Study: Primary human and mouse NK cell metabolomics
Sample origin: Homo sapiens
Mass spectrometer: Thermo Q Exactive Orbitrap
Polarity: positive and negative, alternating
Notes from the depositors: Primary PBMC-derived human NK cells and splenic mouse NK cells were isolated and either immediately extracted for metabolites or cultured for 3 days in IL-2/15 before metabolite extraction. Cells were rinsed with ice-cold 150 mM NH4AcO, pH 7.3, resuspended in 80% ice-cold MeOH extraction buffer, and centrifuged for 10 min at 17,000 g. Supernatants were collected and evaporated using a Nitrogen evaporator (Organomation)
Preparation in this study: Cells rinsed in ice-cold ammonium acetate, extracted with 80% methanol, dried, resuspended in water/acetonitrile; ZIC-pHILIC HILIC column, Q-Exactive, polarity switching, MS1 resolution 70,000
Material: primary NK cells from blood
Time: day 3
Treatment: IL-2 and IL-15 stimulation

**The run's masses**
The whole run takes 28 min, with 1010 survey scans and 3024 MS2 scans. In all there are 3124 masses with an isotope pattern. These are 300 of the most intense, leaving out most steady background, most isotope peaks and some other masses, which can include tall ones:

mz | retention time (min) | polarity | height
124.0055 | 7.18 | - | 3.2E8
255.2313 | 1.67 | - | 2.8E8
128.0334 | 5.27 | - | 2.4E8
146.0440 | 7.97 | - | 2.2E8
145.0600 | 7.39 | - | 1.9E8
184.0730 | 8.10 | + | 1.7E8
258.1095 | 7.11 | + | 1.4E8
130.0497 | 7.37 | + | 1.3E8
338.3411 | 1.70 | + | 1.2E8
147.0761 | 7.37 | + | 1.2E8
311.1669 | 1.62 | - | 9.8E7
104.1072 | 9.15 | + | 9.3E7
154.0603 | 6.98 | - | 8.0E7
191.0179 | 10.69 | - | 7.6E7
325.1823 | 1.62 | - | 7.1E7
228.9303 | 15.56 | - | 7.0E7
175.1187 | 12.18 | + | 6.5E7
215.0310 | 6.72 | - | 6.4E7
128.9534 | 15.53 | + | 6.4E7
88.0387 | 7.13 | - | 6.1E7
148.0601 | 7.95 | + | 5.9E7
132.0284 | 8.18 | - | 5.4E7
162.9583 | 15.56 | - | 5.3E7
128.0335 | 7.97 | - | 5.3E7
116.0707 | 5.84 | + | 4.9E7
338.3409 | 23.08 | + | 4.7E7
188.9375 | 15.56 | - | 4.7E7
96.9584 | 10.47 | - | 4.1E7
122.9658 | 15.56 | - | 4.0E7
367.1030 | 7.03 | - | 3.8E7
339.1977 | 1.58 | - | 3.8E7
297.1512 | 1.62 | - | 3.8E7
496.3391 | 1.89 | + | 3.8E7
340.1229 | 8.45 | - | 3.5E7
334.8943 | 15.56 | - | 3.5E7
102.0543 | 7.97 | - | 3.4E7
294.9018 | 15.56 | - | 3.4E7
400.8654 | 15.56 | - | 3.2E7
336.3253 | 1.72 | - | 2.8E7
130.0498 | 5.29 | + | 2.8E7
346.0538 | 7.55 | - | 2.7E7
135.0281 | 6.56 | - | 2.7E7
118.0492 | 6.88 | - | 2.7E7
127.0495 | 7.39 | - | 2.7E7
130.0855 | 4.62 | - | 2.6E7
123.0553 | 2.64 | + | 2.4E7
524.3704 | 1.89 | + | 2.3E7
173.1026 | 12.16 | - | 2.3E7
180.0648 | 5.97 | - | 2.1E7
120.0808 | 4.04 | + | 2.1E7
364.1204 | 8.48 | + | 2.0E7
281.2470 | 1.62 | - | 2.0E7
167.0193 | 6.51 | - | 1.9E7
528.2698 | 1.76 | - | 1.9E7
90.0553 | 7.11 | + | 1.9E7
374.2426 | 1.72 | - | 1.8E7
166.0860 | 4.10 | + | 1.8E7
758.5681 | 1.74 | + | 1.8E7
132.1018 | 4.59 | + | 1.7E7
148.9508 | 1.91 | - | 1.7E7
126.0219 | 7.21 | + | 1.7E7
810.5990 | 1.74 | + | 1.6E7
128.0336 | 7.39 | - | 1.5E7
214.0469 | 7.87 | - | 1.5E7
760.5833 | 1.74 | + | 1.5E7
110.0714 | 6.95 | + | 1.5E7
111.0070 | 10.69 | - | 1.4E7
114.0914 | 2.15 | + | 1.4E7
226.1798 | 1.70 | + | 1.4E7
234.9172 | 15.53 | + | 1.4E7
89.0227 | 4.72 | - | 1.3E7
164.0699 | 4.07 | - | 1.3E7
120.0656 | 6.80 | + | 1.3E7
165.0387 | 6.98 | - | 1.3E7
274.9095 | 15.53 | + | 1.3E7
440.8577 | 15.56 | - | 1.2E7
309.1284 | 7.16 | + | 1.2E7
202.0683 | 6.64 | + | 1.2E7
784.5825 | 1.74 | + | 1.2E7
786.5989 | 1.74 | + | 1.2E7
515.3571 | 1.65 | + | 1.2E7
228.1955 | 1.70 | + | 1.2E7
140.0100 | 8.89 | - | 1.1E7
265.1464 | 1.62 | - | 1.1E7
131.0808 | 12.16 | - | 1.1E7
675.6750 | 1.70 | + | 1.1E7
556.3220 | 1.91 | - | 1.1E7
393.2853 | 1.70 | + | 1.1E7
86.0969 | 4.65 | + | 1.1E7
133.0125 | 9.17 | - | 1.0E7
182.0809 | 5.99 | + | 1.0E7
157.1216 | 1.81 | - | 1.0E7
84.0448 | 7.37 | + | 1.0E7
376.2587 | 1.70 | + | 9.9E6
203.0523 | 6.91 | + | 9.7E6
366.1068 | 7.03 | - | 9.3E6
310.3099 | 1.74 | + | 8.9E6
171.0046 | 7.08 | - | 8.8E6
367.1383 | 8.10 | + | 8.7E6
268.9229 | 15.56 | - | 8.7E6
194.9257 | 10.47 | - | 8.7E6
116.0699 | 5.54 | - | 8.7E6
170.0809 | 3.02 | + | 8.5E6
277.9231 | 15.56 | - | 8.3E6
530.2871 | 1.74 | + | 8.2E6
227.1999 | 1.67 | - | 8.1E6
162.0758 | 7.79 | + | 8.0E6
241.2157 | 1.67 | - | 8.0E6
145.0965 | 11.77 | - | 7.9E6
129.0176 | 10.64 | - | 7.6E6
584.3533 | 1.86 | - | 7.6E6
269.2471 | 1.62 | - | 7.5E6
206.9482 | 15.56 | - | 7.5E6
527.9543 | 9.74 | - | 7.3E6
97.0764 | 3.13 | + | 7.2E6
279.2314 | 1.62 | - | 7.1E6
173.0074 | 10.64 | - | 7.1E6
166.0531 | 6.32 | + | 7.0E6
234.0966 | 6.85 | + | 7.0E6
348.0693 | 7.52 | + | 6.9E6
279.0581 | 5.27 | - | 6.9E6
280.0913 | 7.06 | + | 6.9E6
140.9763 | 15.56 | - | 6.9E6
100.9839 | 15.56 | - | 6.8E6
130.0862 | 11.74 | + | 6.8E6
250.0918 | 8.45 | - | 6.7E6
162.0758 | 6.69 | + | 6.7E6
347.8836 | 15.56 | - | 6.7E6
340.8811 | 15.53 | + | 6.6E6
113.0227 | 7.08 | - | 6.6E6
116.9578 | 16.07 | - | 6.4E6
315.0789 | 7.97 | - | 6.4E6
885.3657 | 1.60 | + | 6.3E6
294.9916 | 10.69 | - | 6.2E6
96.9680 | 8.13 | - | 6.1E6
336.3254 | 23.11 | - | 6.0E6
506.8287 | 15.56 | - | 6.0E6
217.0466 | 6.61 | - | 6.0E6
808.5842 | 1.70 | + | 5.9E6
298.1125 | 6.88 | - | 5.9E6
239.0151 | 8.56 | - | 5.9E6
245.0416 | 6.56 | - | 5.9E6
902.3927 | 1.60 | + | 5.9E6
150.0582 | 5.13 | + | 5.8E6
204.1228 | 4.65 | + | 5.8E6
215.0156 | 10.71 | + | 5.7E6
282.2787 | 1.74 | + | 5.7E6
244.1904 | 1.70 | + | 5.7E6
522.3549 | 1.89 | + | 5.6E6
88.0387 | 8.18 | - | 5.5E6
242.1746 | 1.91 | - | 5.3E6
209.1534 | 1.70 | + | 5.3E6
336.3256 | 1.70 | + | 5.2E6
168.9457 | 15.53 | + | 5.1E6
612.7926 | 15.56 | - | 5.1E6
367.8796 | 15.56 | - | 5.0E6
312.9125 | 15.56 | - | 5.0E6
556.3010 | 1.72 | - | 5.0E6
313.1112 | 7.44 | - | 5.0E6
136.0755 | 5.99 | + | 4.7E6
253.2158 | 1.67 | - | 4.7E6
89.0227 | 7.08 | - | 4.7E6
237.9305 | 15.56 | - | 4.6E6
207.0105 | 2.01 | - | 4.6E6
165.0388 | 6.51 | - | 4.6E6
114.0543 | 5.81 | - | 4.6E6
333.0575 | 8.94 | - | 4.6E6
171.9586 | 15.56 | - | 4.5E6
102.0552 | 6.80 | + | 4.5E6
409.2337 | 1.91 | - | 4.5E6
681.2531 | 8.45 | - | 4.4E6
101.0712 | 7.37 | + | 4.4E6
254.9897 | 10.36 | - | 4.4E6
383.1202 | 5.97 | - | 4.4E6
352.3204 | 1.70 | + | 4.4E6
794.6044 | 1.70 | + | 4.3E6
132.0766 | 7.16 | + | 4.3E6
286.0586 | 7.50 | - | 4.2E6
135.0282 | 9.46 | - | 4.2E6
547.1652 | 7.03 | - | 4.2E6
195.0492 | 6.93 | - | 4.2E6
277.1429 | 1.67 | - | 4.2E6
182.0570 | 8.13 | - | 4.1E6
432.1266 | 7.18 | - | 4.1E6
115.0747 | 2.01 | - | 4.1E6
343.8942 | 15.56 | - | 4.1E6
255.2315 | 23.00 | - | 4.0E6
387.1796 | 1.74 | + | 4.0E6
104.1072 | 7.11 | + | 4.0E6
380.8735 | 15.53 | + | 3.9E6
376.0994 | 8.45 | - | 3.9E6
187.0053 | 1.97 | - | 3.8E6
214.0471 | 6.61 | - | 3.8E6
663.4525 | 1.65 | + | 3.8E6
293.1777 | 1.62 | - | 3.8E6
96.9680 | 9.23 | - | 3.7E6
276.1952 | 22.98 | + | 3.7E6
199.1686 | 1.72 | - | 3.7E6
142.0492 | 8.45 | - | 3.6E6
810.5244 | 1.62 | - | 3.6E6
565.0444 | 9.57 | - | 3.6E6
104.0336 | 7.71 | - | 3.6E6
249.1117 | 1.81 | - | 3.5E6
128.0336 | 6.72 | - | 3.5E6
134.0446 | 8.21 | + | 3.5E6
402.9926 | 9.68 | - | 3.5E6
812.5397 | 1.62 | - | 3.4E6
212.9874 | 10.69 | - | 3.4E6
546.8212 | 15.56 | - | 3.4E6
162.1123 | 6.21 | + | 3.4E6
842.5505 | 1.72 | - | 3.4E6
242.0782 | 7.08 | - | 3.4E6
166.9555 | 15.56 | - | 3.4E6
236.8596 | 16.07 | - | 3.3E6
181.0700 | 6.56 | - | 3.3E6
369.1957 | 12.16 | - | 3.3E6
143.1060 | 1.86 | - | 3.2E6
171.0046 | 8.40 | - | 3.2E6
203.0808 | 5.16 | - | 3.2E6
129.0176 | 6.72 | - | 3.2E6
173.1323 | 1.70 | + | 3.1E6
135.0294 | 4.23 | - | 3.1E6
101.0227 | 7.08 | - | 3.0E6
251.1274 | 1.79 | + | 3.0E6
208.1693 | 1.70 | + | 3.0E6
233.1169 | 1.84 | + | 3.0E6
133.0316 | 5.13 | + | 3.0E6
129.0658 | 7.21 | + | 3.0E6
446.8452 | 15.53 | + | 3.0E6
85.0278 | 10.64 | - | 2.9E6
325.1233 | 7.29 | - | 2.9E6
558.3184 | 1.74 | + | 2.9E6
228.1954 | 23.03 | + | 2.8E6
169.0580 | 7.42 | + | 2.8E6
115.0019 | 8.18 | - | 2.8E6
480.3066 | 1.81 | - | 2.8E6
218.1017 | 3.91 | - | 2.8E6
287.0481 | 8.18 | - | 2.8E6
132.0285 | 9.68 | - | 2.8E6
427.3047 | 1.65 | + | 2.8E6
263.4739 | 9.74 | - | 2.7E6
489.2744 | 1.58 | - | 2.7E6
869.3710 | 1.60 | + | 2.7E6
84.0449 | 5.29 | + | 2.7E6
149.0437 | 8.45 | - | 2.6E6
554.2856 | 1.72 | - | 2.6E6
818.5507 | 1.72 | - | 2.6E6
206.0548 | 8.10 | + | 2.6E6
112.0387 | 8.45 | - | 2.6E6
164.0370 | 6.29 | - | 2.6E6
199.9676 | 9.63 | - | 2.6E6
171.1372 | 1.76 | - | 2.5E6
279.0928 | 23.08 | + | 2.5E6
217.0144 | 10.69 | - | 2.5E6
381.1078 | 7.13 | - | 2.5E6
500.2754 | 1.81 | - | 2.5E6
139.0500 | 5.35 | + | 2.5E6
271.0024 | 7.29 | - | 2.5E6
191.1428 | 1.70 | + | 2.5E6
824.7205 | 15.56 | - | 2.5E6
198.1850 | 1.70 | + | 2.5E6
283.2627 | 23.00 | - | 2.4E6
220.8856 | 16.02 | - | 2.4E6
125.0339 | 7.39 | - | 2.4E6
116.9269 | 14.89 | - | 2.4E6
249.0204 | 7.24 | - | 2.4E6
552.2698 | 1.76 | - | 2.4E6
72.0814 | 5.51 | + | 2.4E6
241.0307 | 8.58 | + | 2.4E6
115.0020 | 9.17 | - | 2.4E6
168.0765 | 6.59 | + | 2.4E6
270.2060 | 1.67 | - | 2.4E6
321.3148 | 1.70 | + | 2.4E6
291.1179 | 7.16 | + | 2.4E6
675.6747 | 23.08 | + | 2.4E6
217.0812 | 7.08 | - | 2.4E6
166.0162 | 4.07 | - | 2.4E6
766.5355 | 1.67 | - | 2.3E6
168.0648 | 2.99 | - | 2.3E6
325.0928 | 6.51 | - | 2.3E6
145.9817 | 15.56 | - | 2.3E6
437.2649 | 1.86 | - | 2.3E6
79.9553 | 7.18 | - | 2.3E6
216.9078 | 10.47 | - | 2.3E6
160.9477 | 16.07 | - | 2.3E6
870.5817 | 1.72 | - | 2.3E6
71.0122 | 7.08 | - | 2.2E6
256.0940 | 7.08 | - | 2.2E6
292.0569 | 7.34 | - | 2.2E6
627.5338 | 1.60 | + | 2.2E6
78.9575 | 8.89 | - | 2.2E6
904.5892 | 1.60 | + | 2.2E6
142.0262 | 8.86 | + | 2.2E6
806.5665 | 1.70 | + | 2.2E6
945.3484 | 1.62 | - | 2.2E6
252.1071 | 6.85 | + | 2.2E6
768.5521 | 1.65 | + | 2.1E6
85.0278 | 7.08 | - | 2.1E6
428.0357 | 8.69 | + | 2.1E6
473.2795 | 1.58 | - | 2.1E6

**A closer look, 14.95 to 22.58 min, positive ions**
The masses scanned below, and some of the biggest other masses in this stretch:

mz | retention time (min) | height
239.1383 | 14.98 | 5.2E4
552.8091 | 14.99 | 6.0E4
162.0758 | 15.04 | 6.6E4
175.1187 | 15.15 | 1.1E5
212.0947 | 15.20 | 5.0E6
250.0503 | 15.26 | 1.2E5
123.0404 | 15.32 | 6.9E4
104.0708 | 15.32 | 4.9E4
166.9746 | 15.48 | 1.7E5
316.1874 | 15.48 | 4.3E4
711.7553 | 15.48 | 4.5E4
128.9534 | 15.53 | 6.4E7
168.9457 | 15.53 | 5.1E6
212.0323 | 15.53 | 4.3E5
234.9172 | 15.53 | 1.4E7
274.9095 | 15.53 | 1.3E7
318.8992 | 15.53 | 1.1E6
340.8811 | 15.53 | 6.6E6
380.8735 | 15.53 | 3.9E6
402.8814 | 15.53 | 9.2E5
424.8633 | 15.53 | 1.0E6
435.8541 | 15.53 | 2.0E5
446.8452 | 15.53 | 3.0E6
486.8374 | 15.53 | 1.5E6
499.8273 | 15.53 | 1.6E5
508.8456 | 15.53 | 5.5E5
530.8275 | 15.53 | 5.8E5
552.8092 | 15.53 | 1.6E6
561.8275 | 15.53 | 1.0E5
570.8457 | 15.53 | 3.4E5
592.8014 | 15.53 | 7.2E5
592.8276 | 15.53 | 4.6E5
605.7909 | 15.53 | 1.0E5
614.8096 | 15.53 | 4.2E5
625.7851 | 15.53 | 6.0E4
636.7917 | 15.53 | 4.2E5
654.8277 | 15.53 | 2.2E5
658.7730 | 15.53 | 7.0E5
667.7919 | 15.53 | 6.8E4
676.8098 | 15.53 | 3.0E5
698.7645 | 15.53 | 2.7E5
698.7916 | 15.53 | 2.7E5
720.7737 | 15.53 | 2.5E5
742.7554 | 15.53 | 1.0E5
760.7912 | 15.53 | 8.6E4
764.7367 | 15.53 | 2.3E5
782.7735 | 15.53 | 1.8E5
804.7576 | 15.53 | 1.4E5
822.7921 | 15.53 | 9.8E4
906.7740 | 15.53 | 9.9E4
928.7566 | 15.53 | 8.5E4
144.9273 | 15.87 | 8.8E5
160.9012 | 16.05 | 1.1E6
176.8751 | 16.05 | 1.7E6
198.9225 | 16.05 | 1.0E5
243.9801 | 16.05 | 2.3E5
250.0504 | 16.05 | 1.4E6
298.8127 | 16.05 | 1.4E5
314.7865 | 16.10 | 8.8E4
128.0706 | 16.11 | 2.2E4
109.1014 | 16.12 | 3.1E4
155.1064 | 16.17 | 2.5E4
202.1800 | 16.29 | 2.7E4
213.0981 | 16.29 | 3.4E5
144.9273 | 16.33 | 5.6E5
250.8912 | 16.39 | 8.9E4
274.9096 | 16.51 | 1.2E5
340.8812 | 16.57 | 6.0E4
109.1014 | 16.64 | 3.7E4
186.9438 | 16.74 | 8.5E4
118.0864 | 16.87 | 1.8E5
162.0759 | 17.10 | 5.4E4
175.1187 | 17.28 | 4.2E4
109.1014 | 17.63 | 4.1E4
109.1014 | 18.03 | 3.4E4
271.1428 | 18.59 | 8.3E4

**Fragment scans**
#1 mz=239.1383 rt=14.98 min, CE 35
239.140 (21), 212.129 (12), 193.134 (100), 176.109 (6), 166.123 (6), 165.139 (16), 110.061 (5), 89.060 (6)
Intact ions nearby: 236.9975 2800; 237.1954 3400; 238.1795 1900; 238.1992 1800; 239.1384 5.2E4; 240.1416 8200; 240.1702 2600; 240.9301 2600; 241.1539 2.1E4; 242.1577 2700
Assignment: Composition C12H19N2O3+; not identified further. (p = 0.98). Likely class: Carboxylic acids and derivatives.
Possible structures for C12H18N2O3 [M+H]+ (probability): O=C(O)C1C2CNCC(C2)C2CCCC(=O)N21 (0.04); 2-amino-6-(2-formyl-5-methylpyrrol-1-yl)hexanoic acid, Cc1ccc(C=O)n1CCCCC(N)C(=O)O (in silico) (0.04); O=C(O)C1CC2(CN1)CC1(CCCC1)NC2=O (0.03); not listed (0.89)
Fragment ions: 110.061: C6H8NO+; 165.139: C10H17N2+; 166.123: C10H16NO+; 176.109: C11H14NO+; 193.134: C11H17N2O+; 212.129: C11H18NO3+; 239.140: C12H19N2O3+ (precursor)

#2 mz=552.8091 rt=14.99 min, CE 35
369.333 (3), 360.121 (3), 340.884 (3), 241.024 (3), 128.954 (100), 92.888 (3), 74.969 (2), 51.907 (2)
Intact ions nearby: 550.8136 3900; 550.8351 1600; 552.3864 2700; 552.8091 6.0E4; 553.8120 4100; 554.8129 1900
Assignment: Likely inorganic or metal-containing ion. (p = 0.65)

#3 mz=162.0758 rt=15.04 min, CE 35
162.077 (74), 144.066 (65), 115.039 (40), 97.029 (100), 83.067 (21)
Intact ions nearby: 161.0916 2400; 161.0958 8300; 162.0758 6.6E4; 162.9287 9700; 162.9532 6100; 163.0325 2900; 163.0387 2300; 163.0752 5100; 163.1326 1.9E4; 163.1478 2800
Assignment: Composition C6H12NO4+; not identified further. (p = 0.99).
Fragment ions: 97.029: C5H5O2+; 115.039: C5H7O3+; 144.066: C6H10NO3+; 162.077: C6H12NO4+ (precursor)

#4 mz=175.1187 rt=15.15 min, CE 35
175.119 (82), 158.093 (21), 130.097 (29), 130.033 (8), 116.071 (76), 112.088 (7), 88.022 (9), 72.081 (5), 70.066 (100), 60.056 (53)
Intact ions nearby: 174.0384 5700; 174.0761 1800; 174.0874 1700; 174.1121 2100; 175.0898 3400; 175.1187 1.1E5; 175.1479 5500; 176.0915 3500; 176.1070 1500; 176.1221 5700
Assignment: C6H14N4O2, seen as [M+H]+. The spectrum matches Arginine, N=C(N)NCCCC(N)C(=O)O (MSI level 2). Compound class: Organic acids and derivatives > Carboxylic acids and derivatives.
Fragment ions: 70.066: C4H8N+; 72.081: C4H10N+; 112.088: C5H10N3+; 116.071: C5H10NO2+ (piece *CCCC(N)C(=O)O); 130.097: C5H12N3O+; 158.093: C6H12N3O2+; 175.119: C6H15N4O2+ (precursor)

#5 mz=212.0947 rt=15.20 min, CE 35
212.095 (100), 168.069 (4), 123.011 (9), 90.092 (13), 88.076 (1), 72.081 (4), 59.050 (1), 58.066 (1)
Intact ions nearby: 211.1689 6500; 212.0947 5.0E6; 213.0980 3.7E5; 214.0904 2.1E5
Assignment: Composition C7H18NO4S+; not identified further. (p = 1.00). Likely class: Organic sulfonic acids and derivatives.
Fragment ions: 58.066: C3H8N+; 72.081: C4H10N+; 88.076: C4H10NO+; 90.092: C4H12NO+; 123.011: C3H7O3S+; 168.069: C5H14NO3S+; 212.095: C7H18NO4S+ (precursor)

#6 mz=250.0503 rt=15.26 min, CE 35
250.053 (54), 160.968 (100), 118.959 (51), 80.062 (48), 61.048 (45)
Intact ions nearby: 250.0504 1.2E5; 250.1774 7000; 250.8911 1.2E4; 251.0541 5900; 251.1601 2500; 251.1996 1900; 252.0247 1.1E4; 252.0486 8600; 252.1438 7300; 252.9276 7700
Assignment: Composition C7H17KNO4S+; not identified further. This ion alone may not settle the call. (p = 0.97).
Fragment ions: 160.968: C3H6KO3S+; 250.053: C7H17KNO4S+ (precursor)

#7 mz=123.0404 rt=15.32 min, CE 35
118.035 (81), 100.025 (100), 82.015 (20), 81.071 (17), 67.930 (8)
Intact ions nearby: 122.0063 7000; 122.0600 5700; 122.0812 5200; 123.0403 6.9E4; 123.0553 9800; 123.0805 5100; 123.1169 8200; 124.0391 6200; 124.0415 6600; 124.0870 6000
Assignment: Probably not a sample metabolite as such: magnesium adduct ion, MgC4H7N2O+. (p = 0.90)

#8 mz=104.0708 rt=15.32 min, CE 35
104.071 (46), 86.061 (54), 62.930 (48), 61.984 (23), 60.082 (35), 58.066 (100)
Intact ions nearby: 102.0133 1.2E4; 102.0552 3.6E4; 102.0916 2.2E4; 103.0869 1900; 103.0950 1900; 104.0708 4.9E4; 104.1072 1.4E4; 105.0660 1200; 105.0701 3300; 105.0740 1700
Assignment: Ion C4H10NO2+, likely [M+H]+ of C4H9NO2; structure open. (p = 0.79).
Possible structures for C4H9NO2 [M+H]+ (probability): 3-amino-1-hydroxybutan-2-one, CC(N)C(=O)CO (0.07); azetidin-1-ylmethanediol, OC(O)N1CCC1 (0.05); not listed (0.88)
Fragment ions: 58.066: C3H8N+; 60.082: C3H10N+; 86.061: C4H8NO+; 104.071: C4H10NO2+ (precursor)

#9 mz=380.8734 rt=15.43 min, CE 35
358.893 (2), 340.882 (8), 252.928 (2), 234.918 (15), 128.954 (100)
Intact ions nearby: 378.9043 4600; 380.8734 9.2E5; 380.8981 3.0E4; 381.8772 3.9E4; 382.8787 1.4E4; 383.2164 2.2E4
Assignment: Likely inorganic or metal-containing ion. (p = 0.80)

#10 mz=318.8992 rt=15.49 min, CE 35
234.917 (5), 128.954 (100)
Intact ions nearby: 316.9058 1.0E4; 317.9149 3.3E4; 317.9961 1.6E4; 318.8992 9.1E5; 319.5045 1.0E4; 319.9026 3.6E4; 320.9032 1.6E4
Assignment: Likely inorganic or metal-containing ion. (p = 0.80)

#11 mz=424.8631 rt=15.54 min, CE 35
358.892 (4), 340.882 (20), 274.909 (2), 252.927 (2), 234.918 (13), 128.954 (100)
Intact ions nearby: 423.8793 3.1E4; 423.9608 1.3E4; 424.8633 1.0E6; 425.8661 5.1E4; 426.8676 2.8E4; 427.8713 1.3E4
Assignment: Likely inorganic or metal-containing ion. (p = 0.80)

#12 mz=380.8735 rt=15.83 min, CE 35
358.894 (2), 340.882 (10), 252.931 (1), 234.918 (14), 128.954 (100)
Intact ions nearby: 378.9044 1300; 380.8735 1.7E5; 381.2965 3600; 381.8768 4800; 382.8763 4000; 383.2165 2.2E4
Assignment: Likely inorganic or metal-containing ion. (p = 0.80)

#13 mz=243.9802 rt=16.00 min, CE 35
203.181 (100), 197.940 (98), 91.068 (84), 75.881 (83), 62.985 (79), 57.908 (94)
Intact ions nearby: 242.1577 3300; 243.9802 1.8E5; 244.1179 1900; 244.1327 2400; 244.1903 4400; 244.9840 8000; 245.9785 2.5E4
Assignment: Likely inorganic or metal-containing ion. (p = 0.65)

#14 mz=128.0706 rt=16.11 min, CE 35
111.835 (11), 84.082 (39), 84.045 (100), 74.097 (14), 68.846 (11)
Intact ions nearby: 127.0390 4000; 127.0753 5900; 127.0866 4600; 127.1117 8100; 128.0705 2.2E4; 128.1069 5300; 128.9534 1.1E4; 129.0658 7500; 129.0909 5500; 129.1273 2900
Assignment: Ion C6H10NO2+, likely [M+H]+ of C6H9NO2; structure open. (p = 0.81).
Fragment ions: 84.045: C4H6NO+; 84.082: C5H10N+

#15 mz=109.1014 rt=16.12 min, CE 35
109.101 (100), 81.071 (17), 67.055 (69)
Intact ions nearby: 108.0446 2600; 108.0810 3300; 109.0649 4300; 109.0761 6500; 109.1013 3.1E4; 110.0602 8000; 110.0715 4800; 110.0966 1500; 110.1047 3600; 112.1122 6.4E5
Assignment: Composition C8H13+; not identified further. (p = 1.00).
Fragment ions: 67.055: C5H7+; 81.071: C6H9+; 109.101: C8H13+ (precursor)

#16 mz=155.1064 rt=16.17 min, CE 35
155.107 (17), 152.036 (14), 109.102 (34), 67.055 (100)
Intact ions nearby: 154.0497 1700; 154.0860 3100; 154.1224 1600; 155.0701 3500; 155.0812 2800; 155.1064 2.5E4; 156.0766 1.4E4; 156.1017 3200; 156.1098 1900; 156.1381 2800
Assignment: Composition C9H15O2+; not identified further. (p = 0.99).
Fragment ions: 67.055: C5H7+; 109.102: C8H13+; 155.107: C9H15O2+ (precursor)

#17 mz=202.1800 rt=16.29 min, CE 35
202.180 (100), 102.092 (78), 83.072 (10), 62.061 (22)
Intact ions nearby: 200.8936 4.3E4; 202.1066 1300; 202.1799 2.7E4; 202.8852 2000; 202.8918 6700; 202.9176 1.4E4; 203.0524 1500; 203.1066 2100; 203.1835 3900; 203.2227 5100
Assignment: Composition C11H24NO2+; not identified further. (p = 0.94).
Possible structures for C11H23NO2 [M+H]+ (probability): 4-Hydroxy-1-(2-hydroxyethyl)-2,2,6,6-tetramethylpiperidine, CC1(C)CC(O)CC(C)(C)N1CCO (0.50); not listed (0.50)
Fragment ions: 62.061: C2H8NO+; 102.092: C5H12NO+; 202.180: C11H24NO2+ (precursor)

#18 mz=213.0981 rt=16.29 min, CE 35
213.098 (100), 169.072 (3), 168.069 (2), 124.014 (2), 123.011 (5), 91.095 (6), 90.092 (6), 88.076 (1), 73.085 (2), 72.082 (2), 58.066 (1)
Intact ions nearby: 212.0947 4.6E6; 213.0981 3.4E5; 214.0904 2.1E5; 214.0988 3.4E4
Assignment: Composition C7H18NO4S+; not identified further. (p = 0.98) Likely class: Organic sulfonic acids and derivatives. The selected precursor is its M+1 isotope peak.

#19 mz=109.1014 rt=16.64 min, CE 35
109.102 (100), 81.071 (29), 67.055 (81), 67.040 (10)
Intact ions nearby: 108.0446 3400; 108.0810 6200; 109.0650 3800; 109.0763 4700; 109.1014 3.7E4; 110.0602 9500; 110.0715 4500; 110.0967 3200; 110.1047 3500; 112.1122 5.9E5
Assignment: Ion formula probably C8H13+. (p = 0.90).
Fragment ions: 67.055: C5H7+; 81.071: C6H9+; 109.102: C8H13+ (precursor)

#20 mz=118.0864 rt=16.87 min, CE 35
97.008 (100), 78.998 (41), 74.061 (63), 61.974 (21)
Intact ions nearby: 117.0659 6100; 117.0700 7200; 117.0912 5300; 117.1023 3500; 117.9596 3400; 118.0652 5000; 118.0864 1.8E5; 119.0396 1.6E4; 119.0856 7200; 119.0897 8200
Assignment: Ion formula probably C5H12NO2+. Much of the strong signal is not assigned to this ion.

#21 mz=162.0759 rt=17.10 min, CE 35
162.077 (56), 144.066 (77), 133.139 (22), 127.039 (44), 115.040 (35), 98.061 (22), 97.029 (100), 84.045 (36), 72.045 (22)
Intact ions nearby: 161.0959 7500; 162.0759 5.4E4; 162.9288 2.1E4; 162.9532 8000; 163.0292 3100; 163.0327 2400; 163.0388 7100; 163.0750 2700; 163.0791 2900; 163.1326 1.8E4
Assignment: [M+H-H2O]+ of C6H13NO5; a weak lead is Glucosamine, NC1C(O)OC(CO)C(O)C1O or something close to it. (p = 0.62).
Possible structures for C6H13NO5 [M+H-H2O]+ (probability): Glucosamine, NC1C(O)OC(CO)C(O)C1O (0.16); 1-amino-3,4,5,6-tetrahydroxyhexan-2-one, NCC(=O)C(O)C(O)C(O)CO (0.15); 3-amino-3-deoxy-glucopyranose, NC1C(O)C(O)OC(CO)C1O (0.09); 2-amino-3,4,5,6-tetrahydroxyhexanal, NC(C=O)C(O)C(O)C(O)CO (0.06); 4-amino-2-(hydroxymethyl)oxane-2,3,5-triol, NC1C(O)COC(O)(CO)C1O (0.04); not listed (0.50)
Fragment ions: 72.045: C3H6NO+; 84.045: C4H6NO+; 97.029: C5H5O2+; 98.061: C5H8NO+; 115.040: C5H7O3+; 127.039: C6H7O3+; 144.066: C6H10NO3+; 162.077: C6H12NO4+ (precursor)

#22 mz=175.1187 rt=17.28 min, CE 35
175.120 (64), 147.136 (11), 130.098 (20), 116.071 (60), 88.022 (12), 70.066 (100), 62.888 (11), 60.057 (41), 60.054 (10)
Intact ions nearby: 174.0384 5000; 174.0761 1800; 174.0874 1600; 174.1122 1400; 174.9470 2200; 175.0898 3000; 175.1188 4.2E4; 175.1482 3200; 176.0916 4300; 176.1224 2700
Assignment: [M+H]+ of C6H14N4O2; a weak lead is Arginine, NC(N)=NCCCC(N)C(=O)O or something close to it. (p = 0.50). Likely class: Carboxylic acids and derivatives.
Possible structures for C6H14N4O2 [M+H]+ (probability): Arginine, NC(N)=NCCCC(N)C(=O)O (0.33); not listed (0.67)
Fragment ions: 70.066: C4H8N+; 116.071: C5H10NO2+; 130.098: C5H12N3O+; 175.120: C6H15N4O2+ (precursor)

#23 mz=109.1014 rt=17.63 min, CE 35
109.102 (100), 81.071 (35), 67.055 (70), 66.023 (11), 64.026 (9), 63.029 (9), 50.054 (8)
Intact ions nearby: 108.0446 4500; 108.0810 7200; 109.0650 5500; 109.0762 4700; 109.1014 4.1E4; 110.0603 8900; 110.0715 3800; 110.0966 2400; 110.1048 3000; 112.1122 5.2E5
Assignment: Ion formula probably C8H13+. (p = 0.72).
Fragment ions: 67.055: C5H7+; 81.071: C6H9+; 109.102: C8H13+ (precursor)

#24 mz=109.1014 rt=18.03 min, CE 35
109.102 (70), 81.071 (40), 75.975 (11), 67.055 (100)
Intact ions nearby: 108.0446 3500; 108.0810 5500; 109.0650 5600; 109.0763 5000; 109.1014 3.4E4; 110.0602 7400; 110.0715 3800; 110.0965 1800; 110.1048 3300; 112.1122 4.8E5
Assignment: Ion formula probably C8H13+. (p = 0.84).
Fragment ions: 67.055: C5H7+; 81.071: C6H9+; 109.102: C8H13+ (precursor)

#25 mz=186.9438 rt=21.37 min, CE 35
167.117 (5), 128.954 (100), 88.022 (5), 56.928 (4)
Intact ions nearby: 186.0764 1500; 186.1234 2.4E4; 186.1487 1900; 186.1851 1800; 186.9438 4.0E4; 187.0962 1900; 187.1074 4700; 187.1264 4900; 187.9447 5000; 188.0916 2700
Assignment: Likely inorganic or metal-containing ion. (p = 0.65)

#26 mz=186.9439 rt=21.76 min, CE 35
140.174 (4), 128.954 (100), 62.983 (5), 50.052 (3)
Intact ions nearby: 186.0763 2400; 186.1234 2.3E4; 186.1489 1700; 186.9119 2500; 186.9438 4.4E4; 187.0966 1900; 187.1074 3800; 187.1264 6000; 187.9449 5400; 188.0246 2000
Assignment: Likely inorganic or metal-containing ion. (p = 0.65)

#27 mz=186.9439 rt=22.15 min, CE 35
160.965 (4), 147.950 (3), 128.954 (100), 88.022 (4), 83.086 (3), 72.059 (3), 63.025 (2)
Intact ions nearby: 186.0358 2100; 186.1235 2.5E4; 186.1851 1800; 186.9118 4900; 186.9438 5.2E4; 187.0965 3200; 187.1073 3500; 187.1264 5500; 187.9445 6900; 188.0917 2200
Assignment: Likely inorganic or metal-containing ion. (p = 0.80)

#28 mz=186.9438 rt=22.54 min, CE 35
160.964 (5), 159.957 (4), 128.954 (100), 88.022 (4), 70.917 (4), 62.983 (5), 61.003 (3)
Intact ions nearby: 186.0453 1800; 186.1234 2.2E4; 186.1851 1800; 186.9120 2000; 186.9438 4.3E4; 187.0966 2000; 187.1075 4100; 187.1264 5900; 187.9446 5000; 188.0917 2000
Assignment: Likely inorganic or metal-containing ion. (p = 0.80)

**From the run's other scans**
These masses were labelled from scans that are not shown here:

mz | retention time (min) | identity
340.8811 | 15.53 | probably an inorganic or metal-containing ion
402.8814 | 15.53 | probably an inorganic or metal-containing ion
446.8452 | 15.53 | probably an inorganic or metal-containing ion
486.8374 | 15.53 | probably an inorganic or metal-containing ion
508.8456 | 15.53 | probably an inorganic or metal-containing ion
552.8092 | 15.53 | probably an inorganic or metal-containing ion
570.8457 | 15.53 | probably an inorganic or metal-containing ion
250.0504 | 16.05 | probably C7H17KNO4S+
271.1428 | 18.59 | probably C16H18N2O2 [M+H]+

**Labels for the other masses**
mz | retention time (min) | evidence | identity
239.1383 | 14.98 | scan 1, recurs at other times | C12H19N2O3+ (perhaps background, or a peak's tail)
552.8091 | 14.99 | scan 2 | probably an inorganic or metal-containing ion
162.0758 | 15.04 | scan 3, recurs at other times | C6H12NO4+ (perhaps background, or a peak's tail)
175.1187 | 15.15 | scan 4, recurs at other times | putatively Arginine, C6H14N4O2 [M+H]+ (perhaps background, or a peak's tail)
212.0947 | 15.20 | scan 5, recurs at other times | C7H18NO4S+ (perhaps background, or a peak's tail)
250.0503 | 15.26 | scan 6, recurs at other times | probably C7H17KNO4S+ (perhaps background, or a peak's tail)
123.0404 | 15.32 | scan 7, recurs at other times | probably a magnesium adduct ion (perhaps background, or a peak's tail)
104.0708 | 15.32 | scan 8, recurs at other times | probably C4H9NO2 [M+H]+ (perhaps background, or a peak's tail)
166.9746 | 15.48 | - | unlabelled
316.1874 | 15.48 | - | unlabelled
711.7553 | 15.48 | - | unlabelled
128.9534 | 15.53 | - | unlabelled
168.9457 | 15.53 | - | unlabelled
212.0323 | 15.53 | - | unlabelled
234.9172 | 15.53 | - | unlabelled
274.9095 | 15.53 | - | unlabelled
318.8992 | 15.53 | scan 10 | probably an inorganic or metal-containing ion
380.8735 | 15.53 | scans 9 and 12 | probably an inorganic or metal-containing ion
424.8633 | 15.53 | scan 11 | probably an inorganic or metal-containing ion
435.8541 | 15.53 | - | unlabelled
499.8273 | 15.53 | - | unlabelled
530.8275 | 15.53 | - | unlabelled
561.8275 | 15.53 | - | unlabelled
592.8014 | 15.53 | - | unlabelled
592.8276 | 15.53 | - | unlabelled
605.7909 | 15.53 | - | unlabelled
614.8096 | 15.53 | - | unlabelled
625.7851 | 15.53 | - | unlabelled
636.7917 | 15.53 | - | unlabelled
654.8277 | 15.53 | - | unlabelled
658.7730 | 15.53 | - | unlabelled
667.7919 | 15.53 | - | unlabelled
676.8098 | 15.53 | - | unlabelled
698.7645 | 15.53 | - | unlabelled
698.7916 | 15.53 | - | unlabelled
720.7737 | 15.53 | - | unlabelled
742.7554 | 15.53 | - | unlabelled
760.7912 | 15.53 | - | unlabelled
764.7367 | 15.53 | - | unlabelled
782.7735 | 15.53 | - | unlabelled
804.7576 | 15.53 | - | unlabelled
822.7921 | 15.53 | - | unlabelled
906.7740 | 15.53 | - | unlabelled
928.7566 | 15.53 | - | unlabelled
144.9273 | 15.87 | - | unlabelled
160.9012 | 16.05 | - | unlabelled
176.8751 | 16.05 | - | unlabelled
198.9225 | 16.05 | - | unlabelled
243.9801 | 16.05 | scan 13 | probably an inorganic or metal-containing ion
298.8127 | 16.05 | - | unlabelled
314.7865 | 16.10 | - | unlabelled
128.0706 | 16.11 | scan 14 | probably C6H9NO2 [M+H]+
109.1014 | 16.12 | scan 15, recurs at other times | C8H13+ (perhaps background, or a peak's tail)
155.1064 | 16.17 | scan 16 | C9H15O2+
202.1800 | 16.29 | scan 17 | C11H24NO2+
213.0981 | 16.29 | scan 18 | perhaps an isotope peak of C7H18NO4S+
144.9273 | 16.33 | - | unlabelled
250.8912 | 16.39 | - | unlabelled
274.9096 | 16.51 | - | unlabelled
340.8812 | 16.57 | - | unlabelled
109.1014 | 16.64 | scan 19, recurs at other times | tentatively C8H13+ (perhaps background, or a peak's tail)
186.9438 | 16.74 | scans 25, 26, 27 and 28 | probably an inorganic or metal-containing ion
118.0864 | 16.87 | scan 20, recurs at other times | tentatively C5H12NO2+ (the spectrum may be mixed) (perhaps background, or a peak's tail)
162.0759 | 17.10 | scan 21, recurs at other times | tentatively Glucosamine or an isomer, C6H13NO5 [M+H-H2O]+ (perhaps background, or a peak's tail)
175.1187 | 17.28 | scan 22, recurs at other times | tentatively Arginine or an isomer, C6H14N4O2 [M+H]+ (perhaps background, or a peak's tail)
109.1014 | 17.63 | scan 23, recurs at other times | tentatively C8H13+ (perhaps background, or a peak's tail)
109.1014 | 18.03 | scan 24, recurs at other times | tentatively C8H13+ (perhaps background, or a peak's tail)